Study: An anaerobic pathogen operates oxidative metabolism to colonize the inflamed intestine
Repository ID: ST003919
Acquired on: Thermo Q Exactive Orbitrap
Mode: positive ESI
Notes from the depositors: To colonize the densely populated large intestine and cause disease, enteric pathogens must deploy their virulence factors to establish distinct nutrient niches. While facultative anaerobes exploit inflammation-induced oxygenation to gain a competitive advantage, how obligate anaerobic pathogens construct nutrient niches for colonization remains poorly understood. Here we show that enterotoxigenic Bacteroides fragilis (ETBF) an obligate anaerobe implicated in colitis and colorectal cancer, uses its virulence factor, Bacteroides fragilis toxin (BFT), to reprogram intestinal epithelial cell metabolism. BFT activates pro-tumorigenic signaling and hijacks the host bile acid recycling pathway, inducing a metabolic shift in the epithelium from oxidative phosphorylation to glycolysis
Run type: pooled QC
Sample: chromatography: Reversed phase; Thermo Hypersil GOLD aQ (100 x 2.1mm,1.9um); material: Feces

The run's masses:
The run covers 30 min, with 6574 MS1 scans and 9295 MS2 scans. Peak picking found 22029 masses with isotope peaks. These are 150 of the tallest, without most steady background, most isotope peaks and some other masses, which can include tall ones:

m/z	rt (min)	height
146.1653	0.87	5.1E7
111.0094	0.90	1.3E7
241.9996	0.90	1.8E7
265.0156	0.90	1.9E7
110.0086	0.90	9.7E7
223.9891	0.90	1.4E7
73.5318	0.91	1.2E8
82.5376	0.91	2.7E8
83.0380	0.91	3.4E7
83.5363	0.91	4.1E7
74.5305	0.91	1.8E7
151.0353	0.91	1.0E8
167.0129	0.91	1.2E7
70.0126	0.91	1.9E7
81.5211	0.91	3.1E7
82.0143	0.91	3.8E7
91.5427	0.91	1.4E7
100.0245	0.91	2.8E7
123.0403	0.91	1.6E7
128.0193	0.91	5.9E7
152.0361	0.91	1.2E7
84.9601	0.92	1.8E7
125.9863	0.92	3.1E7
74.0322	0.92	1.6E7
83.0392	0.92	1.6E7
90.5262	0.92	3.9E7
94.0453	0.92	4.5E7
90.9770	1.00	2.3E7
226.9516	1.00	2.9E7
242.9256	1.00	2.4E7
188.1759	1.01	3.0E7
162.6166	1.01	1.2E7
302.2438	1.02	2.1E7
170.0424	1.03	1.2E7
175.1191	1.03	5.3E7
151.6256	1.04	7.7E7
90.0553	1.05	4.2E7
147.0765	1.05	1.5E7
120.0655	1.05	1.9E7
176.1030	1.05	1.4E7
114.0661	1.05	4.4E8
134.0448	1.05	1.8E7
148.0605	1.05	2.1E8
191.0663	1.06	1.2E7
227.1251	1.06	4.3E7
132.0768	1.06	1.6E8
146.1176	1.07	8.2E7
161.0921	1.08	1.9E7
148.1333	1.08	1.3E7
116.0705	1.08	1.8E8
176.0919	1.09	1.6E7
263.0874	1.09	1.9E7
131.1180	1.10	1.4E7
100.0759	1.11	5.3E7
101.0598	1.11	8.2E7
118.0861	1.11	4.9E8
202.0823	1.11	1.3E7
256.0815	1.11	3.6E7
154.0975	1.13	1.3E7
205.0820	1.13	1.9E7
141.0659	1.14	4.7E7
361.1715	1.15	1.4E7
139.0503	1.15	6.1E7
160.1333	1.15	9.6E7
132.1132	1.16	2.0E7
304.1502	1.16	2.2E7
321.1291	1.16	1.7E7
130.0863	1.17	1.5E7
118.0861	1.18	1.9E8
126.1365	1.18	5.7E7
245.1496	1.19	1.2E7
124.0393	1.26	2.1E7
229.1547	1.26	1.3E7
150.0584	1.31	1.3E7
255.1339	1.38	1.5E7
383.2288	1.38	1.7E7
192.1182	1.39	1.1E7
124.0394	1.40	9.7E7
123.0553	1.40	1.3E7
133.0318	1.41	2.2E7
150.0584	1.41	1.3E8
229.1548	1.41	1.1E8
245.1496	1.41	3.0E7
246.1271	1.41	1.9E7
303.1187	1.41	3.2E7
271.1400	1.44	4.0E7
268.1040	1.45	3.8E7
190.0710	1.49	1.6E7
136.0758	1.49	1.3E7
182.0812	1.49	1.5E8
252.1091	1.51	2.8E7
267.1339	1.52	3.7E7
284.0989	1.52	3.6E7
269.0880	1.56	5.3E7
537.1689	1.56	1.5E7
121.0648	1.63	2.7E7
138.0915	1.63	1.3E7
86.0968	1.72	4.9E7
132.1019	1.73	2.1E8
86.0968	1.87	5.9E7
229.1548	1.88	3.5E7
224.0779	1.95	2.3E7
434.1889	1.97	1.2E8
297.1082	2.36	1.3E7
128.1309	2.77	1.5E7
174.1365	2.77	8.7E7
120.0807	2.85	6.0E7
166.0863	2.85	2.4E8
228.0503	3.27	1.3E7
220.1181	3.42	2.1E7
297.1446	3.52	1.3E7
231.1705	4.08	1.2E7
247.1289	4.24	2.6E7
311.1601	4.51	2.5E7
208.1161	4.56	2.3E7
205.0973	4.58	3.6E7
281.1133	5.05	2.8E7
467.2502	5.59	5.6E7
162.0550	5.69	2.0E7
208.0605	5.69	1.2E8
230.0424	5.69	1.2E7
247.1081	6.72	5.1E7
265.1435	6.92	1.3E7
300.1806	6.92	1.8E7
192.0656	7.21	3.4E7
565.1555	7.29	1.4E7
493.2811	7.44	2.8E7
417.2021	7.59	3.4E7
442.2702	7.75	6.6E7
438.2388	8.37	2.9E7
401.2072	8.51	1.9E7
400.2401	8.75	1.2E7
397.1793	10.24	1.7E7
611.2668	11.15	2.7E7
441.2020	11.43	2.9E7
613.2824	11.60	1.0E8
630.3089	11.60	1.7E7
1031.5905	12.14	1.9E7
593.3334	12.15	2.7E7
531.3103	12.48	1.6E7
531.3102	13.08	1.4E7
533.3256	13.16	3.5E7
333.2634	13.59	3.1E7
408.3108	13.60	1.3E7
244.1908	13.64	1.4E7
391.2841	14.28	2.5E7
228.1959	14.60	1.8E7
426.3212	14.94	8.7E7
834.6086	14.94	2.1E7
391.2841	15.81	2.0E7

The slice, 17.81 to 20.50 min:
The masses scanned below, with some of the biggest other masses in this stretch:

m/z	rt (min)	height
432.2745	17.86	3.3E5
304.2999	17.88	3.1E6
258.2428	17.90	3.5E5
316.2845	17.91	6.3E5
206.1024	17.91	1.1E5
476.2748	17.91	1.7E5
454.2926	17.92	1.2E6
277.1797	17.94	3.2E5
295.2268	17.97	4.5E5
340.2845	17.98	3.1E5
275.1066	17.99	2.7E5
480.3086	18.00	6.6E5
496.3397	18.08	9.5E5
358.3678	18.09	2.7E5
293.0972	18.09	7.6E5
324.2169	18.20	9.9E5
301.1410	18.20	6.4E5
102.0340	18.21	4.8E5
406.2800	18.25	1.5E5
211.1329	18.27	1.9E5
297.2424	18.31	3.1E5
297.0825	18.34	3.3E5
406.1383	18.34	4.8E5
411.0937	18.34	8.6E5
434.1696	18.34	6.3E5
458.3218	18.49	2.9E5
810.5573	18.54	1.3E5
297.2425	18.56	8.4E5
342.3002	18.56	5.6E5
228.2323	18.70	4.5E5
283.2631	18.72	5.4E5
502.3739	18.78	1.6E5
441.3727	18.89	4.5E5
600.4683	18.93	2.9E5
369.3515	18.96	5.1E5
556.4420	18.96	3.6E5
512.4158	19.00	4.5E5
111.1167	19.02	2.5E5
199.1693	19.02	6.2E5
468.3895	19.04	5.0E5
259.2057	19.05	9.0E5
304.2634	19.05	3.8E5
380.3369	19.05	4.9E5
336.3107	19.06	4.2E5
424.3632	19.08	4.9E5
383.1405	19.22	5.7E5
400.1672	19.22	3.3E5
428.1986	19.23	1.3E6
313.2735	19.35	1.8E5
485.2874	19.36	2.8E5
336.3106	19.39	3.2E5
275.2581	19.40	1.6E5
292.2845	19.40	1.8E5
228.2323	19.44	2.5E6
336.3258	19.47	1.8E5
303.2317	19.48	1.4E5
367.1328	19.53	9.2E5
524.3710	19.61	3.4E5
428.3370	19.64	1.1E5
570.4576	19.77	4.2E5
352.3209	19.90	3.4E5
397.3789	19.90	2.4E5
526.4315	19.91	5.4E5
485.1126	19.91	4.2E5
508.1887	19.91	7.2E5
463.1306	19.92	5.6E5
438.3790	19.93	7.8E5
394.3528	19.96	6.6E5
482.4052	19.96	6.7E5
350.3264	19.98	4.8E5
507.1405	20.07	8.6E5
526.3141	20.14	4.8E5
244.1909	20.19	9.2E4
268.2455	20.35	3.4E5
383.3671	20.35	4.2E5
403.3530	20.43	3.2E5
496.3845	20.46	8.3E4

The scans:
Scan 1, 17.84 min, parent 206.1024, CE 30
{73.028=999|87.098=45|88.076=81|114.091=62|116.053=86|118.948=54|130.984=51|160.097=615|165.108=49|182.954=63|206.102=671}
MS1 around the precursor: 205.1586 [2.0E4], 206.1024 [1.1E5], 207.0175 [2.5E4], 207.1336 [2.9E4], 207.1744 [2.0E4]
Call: C8H16NO5+; most likely C8H15NO5 as [M+H]+. No structure assigned. Confidence 0.88. Likely class: Carboxylic acids and derivatives.
Peaks: m/z 73.028 C3H5O2+; m/z 88.076 C4H10NO+; m/z 114.091 C6H12NO+ (loss of C2H4O4); m/z 160.097 C7H14NO3+ (loss of CH2O2); m/z 206.102 precursor
Chance of each structure for C8H15NO5 [M+H]+: O=COCCN(CCO)CCOC=O (in silico): 0.12; other: 0.88

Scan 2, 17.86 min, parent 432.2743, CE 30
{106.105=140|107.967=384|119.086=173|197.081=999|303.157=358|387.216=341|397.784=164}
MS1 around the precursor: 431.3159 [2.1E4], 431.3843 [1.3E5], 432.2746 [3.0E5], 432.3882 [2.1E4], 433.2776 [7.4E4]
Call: Precursor loses C2H7N to 387.216. Fragments with one fitting formula: 119.086 C9H11+.

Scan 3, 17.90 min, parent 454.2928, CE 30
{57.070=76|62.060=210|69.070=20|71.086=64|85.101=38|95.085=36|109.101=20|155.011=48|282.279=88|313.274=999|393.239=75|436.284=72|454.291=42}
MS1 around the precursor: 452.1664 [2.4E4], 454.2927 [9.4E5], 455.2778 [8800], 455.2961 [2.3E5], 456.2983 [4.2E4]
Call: Level 3: LPE 16:0 | C21H44NO7P | [M+H]+.
Peaks: m/z 57.070 C4H9+; m/z 62.060 C2H8NO+; m/z 71.086 C5H11+; m/z 155.011 C3H8O5P+; m/z 282.279 C18H36NO+; m/z 313.274 C19H37O3+; m/z 454.291 precursor

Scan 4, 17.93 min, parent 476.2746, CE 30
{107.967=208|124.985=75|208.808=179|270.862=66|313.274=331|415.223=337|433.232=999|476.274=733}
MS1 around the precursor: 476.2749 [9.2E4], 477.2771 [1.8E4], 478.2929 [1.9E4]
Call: Appears at about the same time as scan 3, and the two masses fit one molecule, C21H44NO7P, as [M+H]+ there and [M+Na]+ here. Tentatively the lipid LPE 16:0 (C21H44NO7P, [M+Na]+). Confidence 0.58.
Peaks: m/z 313.274 C19H37O3+; m/z 415.223 C19H37NaO6P+ (loss of C2H7NO); m/z 433.232 C19H39NaO7P+ (loss of C2H5N); m/z 476.274 precursor

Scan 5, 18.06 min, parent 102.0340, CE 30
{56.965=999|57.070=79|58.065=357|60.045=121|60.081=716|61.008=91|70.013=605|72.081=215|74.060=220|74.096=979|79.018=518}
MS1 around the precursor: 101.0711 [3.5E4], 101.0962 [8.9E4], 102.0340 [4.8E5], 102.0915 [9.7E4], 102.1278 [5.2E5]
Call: Not annotated. The spectrum may be mixed.

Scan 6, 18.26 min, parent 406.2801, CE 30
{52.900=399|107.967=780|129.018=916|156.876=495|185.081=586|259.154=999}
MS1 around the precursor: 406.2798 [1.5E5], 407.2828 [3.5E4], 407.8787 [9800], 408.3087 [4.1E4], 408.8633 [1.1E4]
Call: C20H40NO7+; most likely C20H36O7 as [M+NH4]+. No structure assigned. Confidence 0.93. Likely class: Carboxylic acids and derivatives. A better scan would help confirm this.
Peaks: m/z 129.018 C5H5O4+; m/z 185.081 C9H13O4+; m/z 259.154 C13H23O5+
Chance of each structure for C20H36O7 [M+NH4]+: CCCCCCOC(=O)C(O)(CC(=O)OCCCC)CC(=O)OCCCC: 0.25; CCCCCCOC(=O)CC(O)(CC(=O)OCCCC)C(=O)OCCCC (in silico): 0.13; tributyl 2-ethoxypropane-1,2,3-tricarboxylate, CCCCOC(=O)CC(CC(=O)OCCCC)(OCC)C(=O)OCCCC: 0.03; other: 0.59

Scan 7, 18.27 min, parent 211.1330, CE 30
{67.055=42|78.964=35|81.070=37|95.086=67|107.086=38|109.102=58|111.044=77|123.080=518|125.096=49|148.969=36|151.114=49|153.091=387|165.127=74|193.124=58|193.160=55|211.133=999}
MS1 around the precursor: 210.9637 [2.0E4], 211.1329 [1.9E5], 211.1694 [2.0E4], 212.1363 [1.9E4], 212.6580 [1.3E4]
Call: C12H19O3+; most likely C12H18O3 as [M+H]+. No structure assigned. Confidence 0.80.
Peaks: m/z 67.055 C5H7+; m/z 81.070 C6H9+; m/z 95.086 C7H11+; m/z 107.086 C8H11+; m/z 109.102 C8H13+; m/z 111.044 C6H7O2+; m/z 123.080 C8H11O+ (loss of C4H8O2); m/z 125.096 C8H13O+ (loss of C4H6O2); m/z 153.091 C9H13O2+ (loss of C3H6O); m/z 165.127 C11H17O+ (loss of CH2O2); m/z 211.133 precursor

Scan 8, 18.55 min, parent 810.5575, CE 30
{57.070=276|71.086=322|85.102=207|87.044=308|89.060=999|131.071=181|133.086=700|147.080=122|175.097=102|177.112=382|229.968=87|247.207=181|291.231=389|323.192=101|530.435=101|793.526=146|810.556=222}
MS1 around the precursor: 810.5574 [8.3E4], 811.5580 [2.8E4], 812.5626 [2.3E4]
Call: [M+NH4]+ of C41H76O14; a weak lead is CCCCCCCCCc1ccc(OCCOCCOCCOCCOCCOCCOCCOCCOCCOCCOCCOCCOCCO)cc1 or something close to it. Confidence 0.52.
Peaks: m/z 57.070 C4H9+; m/z 71.086 C5H11+; m/z 85.102 C6H13+; m/z 87.044 C4H7O2+; m/z 89.060 C4H9O2+; m/z 131.071 C6H11O3+; m/z 133.086 C6H13O3+; m/z 147.080 C10H11O+; m/z 175.097 C8H15O4+; m/z 177.112 C8H17O4+; m/z 247.207 C17H27O+; m/z 810.556 precursor
Chance of each structure for C41H76O14 [M+NH4]+: CCCCCCCCCc1ccc(OCCOCCOCCOCCOCCOCCOCCOCCOCCOCCOCCOCCOCCO)cc1: 0.23; CCCCCCC(C)(C)c1ccc(OCCOCCOCCOCCOCCOCCOCCOCCOCCOCCOCCOCCOCCO)cc1: 0.05; CCC(C)CCC(CC)c1ccc(OCCOCCOCCOCCOCCOCCOCCOCCOCCOCCOCCOCCOCCO)cc1: 0.05; CCCCCC(C)(CC)c1ccc(OCCOCCOCCOCCOCCOCCOCCOCCOCCOCCOCCOCCOCCO)cc1: 0.03; other: 0.64

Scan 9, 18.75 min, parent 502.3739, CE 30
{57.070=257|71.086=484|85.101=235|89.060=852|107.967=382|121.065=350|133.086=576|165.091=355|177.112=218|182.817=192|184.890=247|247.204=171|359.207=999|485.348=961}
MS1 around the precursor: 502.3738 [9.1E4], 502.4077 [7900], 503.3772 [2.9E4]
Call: C27H52NO7+; most likely C27H48O7 as [M+NH4]+. No structure assigned. Confidence 0.92. Likely class: Benzene and substituted derivatives.
Peaks: m/z 57.070 C4H9+; m/z 71.086 C5H11+; m/z 85.101 C6H13+; m/z 121.065 C8H9O+; m/z 165.091 C10H13O2+; m/z 359.207 C18H31O7+; m/z 485.348 C27H49O7+ (loss of NH3)
Chance of each structure for C27H48O7 [M+NH4]+: CCCCCCC(C)(C)c1ccc(OCCOCCOCCOCCOCCOCCO)cc1: 0.21; CCCCCCCCCc1ccc(OCCOCCOCCOCCOCCOCCO)cc1: 0.14; other: 0.65

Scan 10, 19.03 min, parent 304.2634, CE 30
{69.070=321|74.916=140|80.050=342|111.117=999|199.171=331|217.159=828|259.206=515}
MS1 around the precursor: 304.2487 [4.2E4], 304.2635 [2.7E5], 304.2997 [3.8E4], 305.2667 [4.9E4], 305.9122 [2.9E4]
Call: Ion formula C20H34NO+; adduct and structure open. Confidence 0.97.
Peaks: m/z 69.070 C5H9+; m/z 80.050 C5H6N+; m/z 111.117 C8H15+; m/z 217.159 C15H21O+ (loss of C5H13N); m/z 259.206 C18H27O+ (loss of C2H7N)

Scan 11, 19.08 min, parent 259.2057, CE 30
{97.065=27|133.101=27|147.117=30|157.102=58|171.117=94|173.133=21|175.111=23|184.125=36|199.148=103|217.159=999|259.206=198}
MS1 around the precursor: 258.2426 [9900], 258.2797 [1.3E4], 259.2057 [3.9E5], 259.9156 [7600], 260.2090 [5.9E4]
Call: Ion formula C18H27O+; adduct and structure open. Confidence 0.94.
Peaks: m/z 157.102 C12H13+; m/z 171.117 C13H15+ (loss of C5H12O); m/z 199.148 C15H19+ (loss of C3H8O); m/z 217.159 C15H21O+ (loss of C3H6); m/z 259.206 precursor

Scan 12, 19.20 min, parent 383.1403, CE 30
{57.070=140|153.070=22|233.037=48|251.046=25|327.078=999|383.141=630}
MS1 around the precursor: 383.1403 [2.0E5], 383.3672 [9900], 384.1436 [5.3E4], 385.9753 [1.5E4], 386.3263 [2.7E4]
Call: [M+H]+ of C22H23O4P; a weak lead is (2-tert-butylphenyl) diphenyl phosphate, CC(C)(C)c1ccccc1OP(=O)(Oc1ccccc1)Oc1ccccc1 or something close to it. Confidence 0.51.
Peaks: m/z 57.070 C4H9+; m/z 233.037 C12H10O3P+; m/z 327.078 C18H16O4P+ (loss of C4H8); m/z 383.141 precursor
Chance of each structure for C22H23O4P [M+H]+: (2-tert-butylphenyl) diphenyl phosphate, CC(C)(C)c1ccccc1OP(=O)(Oc1ccccc1)Oc1ccccc1: 0.31; (4-tert-butylphenyl) diphenyl phosphate, CC(C)(C)c1ccc(OP(=O)(Oc2ccccc2)Oc2ccccc2)cc1: 0.22; other: 0.47

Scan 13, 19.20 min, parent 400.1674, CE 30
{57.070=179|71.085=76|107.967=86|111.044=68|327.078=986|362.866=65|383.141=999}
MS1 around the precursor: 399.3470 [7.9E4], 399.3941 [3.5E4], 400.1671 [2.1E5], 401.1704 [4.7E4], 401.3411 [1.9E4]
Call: Appears at about the same time as scan 12, and together they fit one molecule, C22H23O4P, as [M+H]+ there and [M+NH4]+ here. So this ion is probably C22H27NO4P+.
Peaks: m/z 57.070 C4H9+; m/z 71.085 C5H11+; m/z 327.078 C18H16O4P+ (loss of C4H11N); m/z 383.141 C22H24O4P+ (loss of NH3)

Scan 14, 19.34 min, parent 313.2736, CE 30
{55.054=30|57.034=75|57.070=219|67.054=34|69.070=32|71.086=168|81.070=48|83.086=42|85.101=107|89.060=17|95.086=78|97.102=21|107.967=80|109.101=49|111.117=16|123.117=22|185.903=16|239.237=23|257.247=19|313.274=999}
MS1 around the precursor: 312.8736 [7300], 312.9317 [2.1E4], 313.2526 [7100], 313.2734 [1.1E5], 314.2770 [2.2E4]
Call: Ion formula C19H37O3+; adduct and structure open. Confidence 1.00. Likely class: Glycerolipids.
Peaks: m/z 55.054 C4H7+; m/z 57.034 C3H5O+; m/z 57.070 C4H9+; m/z 67.054 C5H7+; m/z 69.070 C5H9+; m/z 71.086 C5H11+; m/z 81.070 C6H9+; m/z 83.086 C6H11+; m/z 85.101 C6H13+; m/z 95.086 C7H11+; m/z 97.102 C7H13+; m/z 109.101 C8H13+; m/z 111.117 C8H15+; m/z 123.117 C9H15+; m/z 239.237 C16H31O+ (loss of C3H6O2); m/z 257.247 C16H33O2+ (loss of C3H4O); m/z 313.274 precursor

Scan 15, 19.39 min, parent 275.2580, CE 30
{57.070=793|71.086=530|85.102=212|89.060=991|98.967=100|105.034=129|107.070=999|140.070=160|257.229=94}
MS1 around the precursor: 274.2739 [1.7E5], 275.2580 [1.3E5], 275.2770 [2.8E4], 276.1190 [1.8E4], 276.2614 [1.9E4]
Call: Ion formula C16H35O3+; adduct and structure open. Confidence 1.00. Likely class: Organooxygen compounds.
Peaks: m/z 57.070 C4H9+; m/z 71.086 C5H11+; m/z 85.102 C6H13+; m/z 107.070 C4H11O3+

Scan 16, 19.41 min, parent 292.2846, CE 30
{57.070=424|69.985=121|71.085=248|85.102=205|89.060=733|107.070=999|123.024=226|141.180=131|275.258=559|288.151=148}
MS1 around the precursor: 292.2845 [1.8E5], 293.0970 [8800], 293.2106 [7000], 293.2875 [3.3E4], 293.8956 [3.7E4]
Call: [M+NH4]+ of C16H34O3; probably 2-(2-dodecoxyethoxy)ethanol, CCCCCCCCCCCCOCCOCCO or a near isomer. Confidence 0.74. Likely class: Organooxygen compounds.
Peaks: m/z 57.070 C4H9+; m/z 71.085 C5H11+; m/z 85.102 C6H13+; m/z 107.070 C4H11O3+; m/z 275.258 C16H35O3+ (loss of NH3)

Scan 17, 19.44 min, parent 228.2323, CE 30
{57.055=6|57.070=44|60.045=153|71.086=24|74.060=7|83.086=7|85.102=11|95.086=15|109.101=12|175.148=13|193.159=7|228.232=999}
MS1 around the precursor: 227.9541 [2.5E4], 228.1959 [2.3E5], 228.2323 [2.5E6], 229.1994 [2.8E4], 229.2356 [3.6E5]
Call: Ion formula C14H30NO+; adduct and structure open. Confidence 0.99.
Peaks: m/z 57.070 C4H9+; m/z 60.045 C2H6NO+; m/z 71.086 C5H11+; m/z 74.060 C3H8NO+; m/z 83.086 C6H11+; m/z 85.102 C6H13+; m/z 95.086 C7H11+; m/z 109.101 C8H13+; m/z 228.232 precursor
Chance of each structure for C14H29NO [M+H]+: N-dodecylacetamide, CCCCCCCCCCCCNC(C)=O: 0.13; other: 0.87

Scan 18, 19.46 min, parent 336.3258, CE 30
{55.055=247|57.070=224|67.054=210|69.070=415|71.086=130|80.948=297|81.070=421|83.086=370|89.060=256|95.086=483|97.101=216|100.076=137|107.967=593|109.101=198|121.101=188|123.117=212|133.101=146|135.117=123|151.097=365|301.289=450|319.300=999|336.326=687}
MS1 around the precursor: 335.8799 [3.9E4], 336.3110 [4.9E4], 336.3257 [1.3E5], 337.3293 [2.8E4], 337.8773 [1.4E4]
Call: Ion formula C22H42NO+; adduct and structure open. Confidence 0.98.
Peaks: m/z 55.055 C4H7+; m/z 57.070 C4H9+; m/z 67.054 C5H7+; m/z 69.070 C5H9+; m/z 71.086 C5H11+; m/z 81.070 C6H9+; m/z 83.086 C6H11+; m/z 95.086 C7H11+; m/z 97.101 C7H13+; m/z 100.076 C5H10NO+; m/z 109.101 C8H13+; m/z 121.101 C9H13+; m/z 123.117 C9H15+; m/z 133.101 C10H13+; m/z 135.117 C10H15+; m/z 301.289 C22H37+ (loss of H2O + NH3); m/z 319.300 C22H39O+ (loss of NH3); m/z 336.326 precursor

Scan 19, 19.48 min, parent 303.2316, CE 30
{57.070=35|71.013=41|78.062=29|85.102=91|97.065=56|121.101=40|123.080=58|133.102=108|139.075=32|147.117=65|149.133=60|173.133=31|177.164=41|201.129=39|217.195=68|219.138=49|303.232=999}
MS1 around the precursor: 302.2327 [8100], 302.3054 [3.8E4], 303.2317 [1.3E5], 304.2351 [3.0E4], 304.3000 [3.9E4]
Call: Ion formula C20H31O2+; adduct and structure open. Confidence 0.99.
Peaks: m/z 57.070 C4H9+; m/z 71.013 C3H3O2+; m/z 85.102 C6H13+; m/z 97.065 C6H9O+; m/z 121.101 C9H13+; m/z 123.080 C8H11O+; m/z 133.102 C10H13+; m/z 139.075 C8H11O2+; m/z 147.117 C11H15+; m/z 149.133 C11H17+; m/z 173.133 C13H17+; m/z 177.164 C13H21+; m/z 217.195 C16H25+ (loss of C4H6O2); m/z 219.138 C14H19O2+ (loss of C6H12); m/z 303.232 precursor

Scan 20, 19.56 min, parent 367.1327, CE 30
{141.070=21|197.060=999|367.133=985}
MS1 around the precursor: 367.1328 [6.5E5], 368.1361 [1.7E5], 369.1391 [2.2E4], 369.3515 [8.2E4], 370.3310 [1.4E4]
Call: C25H19O3+; most likely C25H18O3 as [M+H]+. No structure assigned. Confidence 0.98. Likely class: Benzene and substituted derivatives.
Peaks: m/z 197.060 C13H9O2+; m/z 367.133 precursor
Chance of each structure for C25H18O3 [M+H]+: bis(4-phenoxyphenyl)methanone, O=C(c1ccc(Oc2ccccc2)cc1)c1ccc(Oc2ccccc2)cc1: 0.46; bis[4-(4-hydroxyphenyl)phenyl]methanone, O=C(c1ccc(-c2ccc(O)cc2)cc1)c1ccc(-c2ccc(O)cc2)cc1: 0.03; other: 0.51

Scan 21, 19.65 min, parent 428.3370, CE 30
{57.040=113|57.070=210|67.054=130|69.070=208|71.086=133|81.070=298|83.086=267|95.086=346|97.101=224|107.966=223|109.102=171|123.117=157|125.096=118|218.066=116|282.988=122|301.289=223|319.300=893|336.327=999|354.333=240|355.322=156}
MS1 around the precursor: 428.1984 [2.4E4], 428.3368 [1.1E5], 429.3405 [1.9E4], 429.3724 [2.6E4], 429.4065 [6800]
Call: Ion formula C24H46NO5+; adduct and structure open. Confidence 0.96.
Peaks: m/z 57.070 C4H9+; m/z 67.054 C5H7+; m/z 69.070 C5H9+; m/z 71.086 C5H11+; m/z 81.070 C6H9+; m/z 83.086 C6H11+; m/z 95.086 C7H11+; m/z 97.101 C7H13+; m/z 109.102 C8H13+; m/z 123.117 C9H15+; m/z 125.096 C8H13O+; m/z 301.289 C22H37+; m/z 319.300 C22H39O+; m/z 336.327 C22H42NO+ (loss of C2H4O4); m/z 355.322 C22H43O3+ (loss of C2H3NO2)

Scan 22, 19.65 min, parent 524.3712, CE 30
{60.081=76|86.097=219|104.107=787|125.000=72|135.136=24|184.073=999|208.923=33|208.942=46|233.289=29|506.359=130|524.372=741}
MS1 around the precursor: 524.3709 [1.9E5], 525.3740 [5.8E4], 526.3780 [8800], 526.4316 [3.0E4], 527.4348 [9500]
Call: [M+H]+ of LPC 18:0, C26H54NO7P (rule-based lipid annotation).
Peaks: m/z 60.081 C3H10N+; m/z 86.097 C5H12N+; m/z 104.107 C5H14NO+; m/z 125.000 C2H6O4P+; m/z 184.073 C5H15NO4P+; m/z 524.372 precursor

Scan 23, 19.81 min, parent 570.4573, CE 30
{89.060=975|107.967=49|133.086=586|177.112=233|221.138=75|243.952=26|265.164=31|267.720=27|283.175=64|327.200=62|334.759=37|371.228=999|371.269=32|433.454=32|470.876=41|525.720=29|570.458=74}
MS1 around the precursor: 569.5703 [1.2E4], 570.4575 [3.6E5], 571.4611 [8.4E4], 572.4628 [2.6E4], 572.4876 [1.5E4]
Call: C29H64NO9+; most likely C29H60O9 as [M+NH4]+. No structure assigned. Confidence 0.93. Likely class: Organooxygen compounds.
Peaks: m/z 89.060 C4H9O2+; m/z 133.086 C6H13O3+; m/z 177.112 C8H17O4+; m/z 221.138 C10H21O5+; m/z 283.175 C12H27O7+; m/z 371.228 C16H35O9+; m/z 570.458 precursor
Chance of each structure for C29H60O9 [M+NH4]+: CCCCCCCCCCCC(C)OCCOCCOCCOCCOCCOCCOCCOCCO: 0.26; CCCCCCCCCCCCCOCCOCCOCCOCCOCCOCCOCCOCCO: 0.14; CCCCCCCCCCC(CC)OCCOCCOCCOCCOCCOCCOCCOCCO (in silico): 0.04; CCCCCCC(CCCCCC)OCCOCCOCCOCCOCCOCCOCCOCCO (in silico): 0.03; other: 0.53

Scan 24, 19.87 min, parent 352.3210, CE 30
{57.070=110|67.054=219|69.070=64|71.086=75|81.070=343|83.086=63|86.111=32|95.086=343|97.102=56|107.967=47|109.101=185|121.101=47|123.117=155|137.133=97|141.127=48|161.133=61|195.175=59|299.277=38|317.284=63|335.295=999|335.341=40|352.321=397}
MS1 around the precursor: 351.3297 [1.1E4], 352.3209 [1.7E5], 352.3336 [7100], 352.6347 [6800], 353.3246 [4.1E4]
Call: Ion formula C22H42NO2+; adduct and structure open. Confidence 1.00. Likely class: Fatty Acyls.
Peaks: m/z 57.070 C4H9+; m/z 67.054 C5H7+; m/z 69.070 C5H9+; m/z 71.086 C5H11+; m/z 81.070 C6H9+; m/z 83.086 C6H11+; m/z 95.086 C7H11+; m/z 97.102 C7H13+; m/z 109.101 C8H13+; m/z 121.101 C9H13+; m/z 123.117 C9H15+; m/z 137.133 C10H17+; m/z 141.127 C9H17O+; m/z 161.133 C12H17+; m/z 195.175 C13H23O+; m/z 317.284 C22H37O+ (loss of H2O + NH3); m/z 335.295 C22H39O2+ (loss of NH3); m/z 352.321 precursor

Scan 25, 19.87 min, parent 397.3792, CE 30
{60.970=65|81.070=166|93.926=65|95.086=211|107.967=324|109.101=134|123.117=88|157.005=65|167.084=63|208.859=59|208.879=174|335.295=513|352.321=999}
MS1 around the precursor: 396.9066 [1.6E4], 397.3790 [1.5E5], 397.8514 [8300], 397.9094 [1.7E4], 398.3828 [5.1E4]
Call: Precursor loses C2H7N to 352.321. Fragments with one fitting formula: 123.117 C9H15+, 109.101 C8H13+, 95.086 C7H11+.

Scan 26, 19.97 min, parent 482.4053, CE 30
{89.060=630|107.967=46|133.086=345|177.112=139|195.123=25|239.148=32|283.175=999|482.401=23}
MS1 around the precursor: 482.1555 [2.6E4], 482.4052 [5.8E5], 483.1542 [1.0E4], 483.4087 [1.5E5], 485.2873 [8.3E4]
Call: C25H56NO7+; most likely C25H52O7 as [M+NH4]+. No structure assigned. Confidence 0.92. Likely class: Organooxygen compounds.
Peaks: m/z 283.175 C12H27O7+; m/z 482.401 precursor
Chance of each structure for C25H52O7 [M+NH4]+: CCCCCCCCCCCCCOCCOCCOCCOCCOCCOCCO: 0.28; CCCCCCCCCCCC(C)OCCOCCOCCOCCOCCOCCO (in silico): 0.06; other: 0.66

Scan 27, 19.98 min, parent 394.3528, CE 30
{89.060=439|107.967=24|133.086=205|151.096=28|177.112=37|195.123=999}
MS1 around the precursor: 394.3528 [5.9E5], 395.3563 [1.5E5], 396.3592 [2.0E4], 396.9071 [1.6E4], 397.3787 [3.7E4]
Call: C21H48NO5+; most likely C21H44O5 as [M+NH4]+. No structure assigned. Confidence 0.98. Likely class: Organooxygen compounds.
Peaks: m/z 195.123 C8H19O5+
Chance of each structure for C21H44O5 [M+NH4]+: 2-[2-[2-(2-tridecoxyethoxy)ethoxy]ethoxy]ethanol, CCCCCCCCCCCCCOCCOCCOCCOCCO: 0.13; 2-[2-[2-(2-tridecan-7-yloxyethoxy)ethoxy]ethoxy]ethanol, CCCCCCC(CCCCCC)OCCOCCOCCOCCO: 0.06; CCCCCCCCCCCC(C)OCCOCCOCCOCCO (in silico): 0.04; other: 0.77

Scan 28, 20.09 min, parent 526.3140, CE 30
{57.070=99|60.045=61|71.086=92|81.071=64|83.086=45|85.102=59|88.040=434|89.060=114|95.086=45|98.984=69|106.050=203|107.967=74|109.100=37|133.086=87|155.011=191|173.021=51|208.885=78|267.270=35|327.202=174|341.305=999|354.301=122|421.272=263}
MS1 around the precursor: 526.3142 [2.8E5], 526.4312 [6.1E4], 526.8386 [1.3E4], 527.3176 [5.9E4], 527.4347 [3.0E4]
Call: Level 3: C24H48NO9P | [M+H]+ | LPS 18:0 or isomer. Belongs to lysophosphatidylserine.
Peaks: m/z 95.086 C7H11+; m/z 98.984 H4O4P+; m/z 106.050 C3H8NO3+; m/z 109.100 C8H13+; m/z 133.086 C6H13O3+; m/z 155.011 C3H8O5P+; m/z 173.021 C3H10O6P+; m/z 341.305 C21H41O3+; m/z 354.301 C21H40NO3+; m/z 421.272 C21H42O6P+

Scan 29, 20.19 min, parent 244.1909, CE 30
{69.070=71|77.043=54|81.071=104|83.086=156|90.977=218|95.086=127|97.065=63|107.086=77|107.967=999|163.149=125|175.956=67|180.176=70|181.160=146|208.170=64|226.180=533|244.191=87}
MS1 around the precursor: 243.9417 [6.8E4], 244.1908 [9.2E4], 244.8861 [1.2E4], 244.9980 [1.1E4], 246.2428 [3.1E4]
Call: C13H26NO3+; most likely C13H25NO3 as [M+H]+. No structure assigned. Much of the strong signal is not assigned to this ion.

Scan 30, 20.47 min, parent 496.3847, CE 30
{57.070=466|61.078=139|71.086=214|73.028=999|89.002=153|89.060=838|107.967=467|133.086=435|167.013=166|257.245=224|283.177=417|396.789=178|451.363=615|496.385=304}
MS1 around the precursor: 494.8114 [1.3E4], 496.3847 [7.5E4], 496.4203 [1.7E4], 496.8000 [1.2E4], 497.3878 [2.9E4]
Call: C25H54NO8+; most likely C25H50O8 as [M+NH4]+. No structure assigned. Confidence 0.88. Likely class: Carboxylic acids and derivatives.
Peaks: m/z 57.070 C4H9+; m/z 71.086 C5H11+; m/z 73.028 C3H5O2+; m/z 89.060 C4H9O2+; m/z 133.086 C6H13O3+; m/z 451.363 C24H51O7+ (loss of CH3NO); m/z 496.385 precursor
Chance of each structure for C25H50O8 [M+NH4]+: CCCCCCCCCCCCOCCOCCOCCOCCOCCOCCOC=O (in silico): 0.18; other: 0.82

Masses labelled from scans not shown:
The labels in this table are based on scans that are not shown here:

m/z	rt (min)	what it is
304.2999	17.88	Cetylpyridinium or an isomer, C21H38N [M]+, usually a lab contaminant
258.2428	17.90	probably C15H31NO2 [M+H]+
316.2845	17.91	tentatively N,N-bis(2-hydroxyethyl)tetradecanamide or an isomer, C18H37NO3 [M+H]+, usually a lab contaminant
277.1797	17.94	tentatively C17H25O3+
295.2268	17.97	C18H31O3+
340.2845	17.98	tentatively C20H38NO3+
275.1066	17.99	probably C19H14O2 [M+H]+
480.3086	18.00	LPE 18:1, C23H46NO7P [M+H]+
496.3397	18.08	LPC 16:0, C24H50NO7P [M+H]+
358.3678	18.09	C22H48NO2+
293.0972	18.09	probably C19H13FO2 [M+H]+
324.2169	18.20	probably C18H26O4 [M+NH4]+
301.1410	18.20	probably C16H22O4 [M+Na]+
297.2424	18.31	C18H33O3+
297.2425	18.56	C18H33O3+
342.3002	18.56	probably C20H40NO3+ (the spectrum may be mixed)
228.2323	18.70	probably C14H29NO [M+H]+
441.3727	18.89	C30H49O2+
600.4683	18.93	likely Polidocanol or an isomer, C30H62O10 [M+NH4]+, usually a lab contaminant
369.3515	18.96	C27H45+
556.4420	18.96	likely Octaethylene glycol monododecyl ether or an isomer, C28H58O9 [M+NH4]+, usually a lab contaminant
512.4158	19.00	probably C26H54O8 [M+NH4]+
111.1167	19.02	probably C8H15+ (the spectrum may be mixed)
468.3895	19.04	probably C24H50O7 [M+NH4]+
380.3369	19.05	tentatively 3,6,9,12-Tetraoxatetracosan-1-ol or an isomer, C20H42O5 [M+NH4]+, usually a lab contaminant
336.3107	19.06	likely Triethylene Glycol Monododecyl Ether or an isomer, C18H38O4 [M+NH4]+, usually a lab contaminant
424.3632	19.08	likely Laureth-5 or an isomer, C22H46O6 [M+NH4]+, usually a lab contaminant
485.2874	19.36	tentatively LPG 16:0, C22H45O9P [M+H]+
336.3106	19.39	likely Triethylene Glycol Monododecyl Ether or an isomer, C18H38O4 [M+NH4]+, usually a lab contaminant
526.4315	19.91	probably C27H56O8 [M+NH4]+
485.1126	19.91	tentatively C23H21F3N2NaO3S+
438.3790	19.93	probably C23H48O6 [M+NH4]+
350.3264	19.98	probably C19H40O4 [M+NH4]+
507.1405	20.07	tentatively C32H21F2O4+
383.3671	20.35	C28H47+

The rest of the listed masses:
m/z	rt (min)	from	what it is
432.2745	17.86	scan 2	unlabelled
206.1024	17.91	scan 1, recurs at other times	probably C8H15NO5 [M+H]+ (perhaps background, or a peak's tail)
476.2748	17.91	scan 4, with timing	probably [M+Na]+ of the molecule that gives 454.2926 (LPE 16:0)
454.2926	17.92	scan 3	LPE 16:0, C21H44NO7P [M+H]+
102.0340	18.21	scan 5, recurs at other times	unlabelled (perhaps background, or a peak's tail)
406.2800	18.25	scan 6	probably C20H36O7 [M+NH4]+
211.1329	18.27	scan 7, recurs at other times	probably C12H18O3 [M+H]+ (perhaps background, or a peak's tail)
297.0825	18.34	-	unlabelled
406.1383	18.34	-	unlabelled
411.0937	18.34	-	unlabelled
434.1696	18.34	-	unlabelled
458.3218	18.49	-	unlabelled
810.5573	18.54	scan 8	tentatively CCCCCCCCCc1ccc(OCCOCCOCCOCCOCCOCCOCCOCCOCCOCCOCCOCCOCCO)cc1 or an isomer, C41H76O14 [M+NH4]+, usually a lab contaminant
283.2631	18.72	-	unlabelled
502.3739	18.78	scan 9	probably C27H48O7 [M+NH4]+
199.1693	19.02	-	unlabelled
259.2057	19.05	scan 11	C18H27O+
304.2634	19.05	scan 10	C20H34NO+
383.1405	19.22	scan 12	tentatively (2-tert-butylphenyl) diphenyl phosphate or an isomer, C22H23O4P [M+H]+, usually a lab contaminant
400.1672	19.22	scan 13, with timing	probably [M+NH4]+ of the molecule that gives 383.1405 (tentatively (2-tert-butylphenyl) diphenyl phosphate or an isomer), usually a lab contaminant
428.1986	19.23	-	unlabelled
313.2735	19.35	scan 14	C19H37O3+
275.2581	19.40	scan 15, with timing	probably [M+H]+ of the molecule that gives 292.2845 (likely 2-(2-dodecoxyethoxy)ethanol or an isomer), usually a lab contaminant
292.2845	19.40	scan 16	likely 2-(2-dodecoxyethoxy)ethanol or an isomer, C16H34O3 [M+NH4]+, usually a lab contaminant
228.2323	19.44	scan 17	C14H30NO+
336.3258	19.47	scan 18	C22H42NO+
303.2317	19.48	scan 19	C20H31O2+
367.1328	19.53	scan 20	probably C25H18O3 [M+H]+
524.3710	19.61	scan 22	LPC 18:0, C26H54NO7P [M+H]+
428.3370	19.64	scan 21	C24H46NO5+
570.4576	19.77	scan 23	probably C29H60O9 [M+NH4]+
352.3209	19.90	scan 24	C22H42NO2+
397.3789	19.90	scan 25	unlabelled
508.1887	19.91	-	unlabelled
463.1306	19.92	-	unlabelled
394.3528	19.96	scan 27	probably C21H44O5 [M+NH4]+
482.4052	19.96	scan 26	probably C25H52O7 [M+NH4]+
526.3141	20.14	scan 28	tentatively LPS 18:0 or an isomer, C24H48NO9P [M+H]+
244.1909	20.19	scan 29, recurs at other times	probably C13H25NO3 [M+H]+ (the spectrum may be mixed) (perhaps background, or a peak's tail)
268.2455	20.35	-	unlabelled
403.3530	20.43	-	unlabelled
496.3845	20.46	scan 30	probably C25H50O8 [M+NH4]+

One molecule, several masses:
- At 17.92 min, 2 masses probably come from one molecule, LPE 16:0 (C21H44NO7P): 454.2926 [M+H]+ and 476.2748 [M+Na]+.
- At 19.22 min, 2 masses probably come from one molecule, tentatively (2-tert-butylphenyl) diphenyl phosphate or an isomer (C22H23O4P), usually a lab contaminant: 383.1405 [M+H]+ and 400.1672 [M+NH4]+.
- At 19.40 min, 2 masses probably come from one molecule, likely 2-(2-dodecoxyethoxy)ethanol or an isomer (C16H34O3), usually a lab contaminant: 292.2845 [M+NH4]+ and 275.2581 [M+H]+.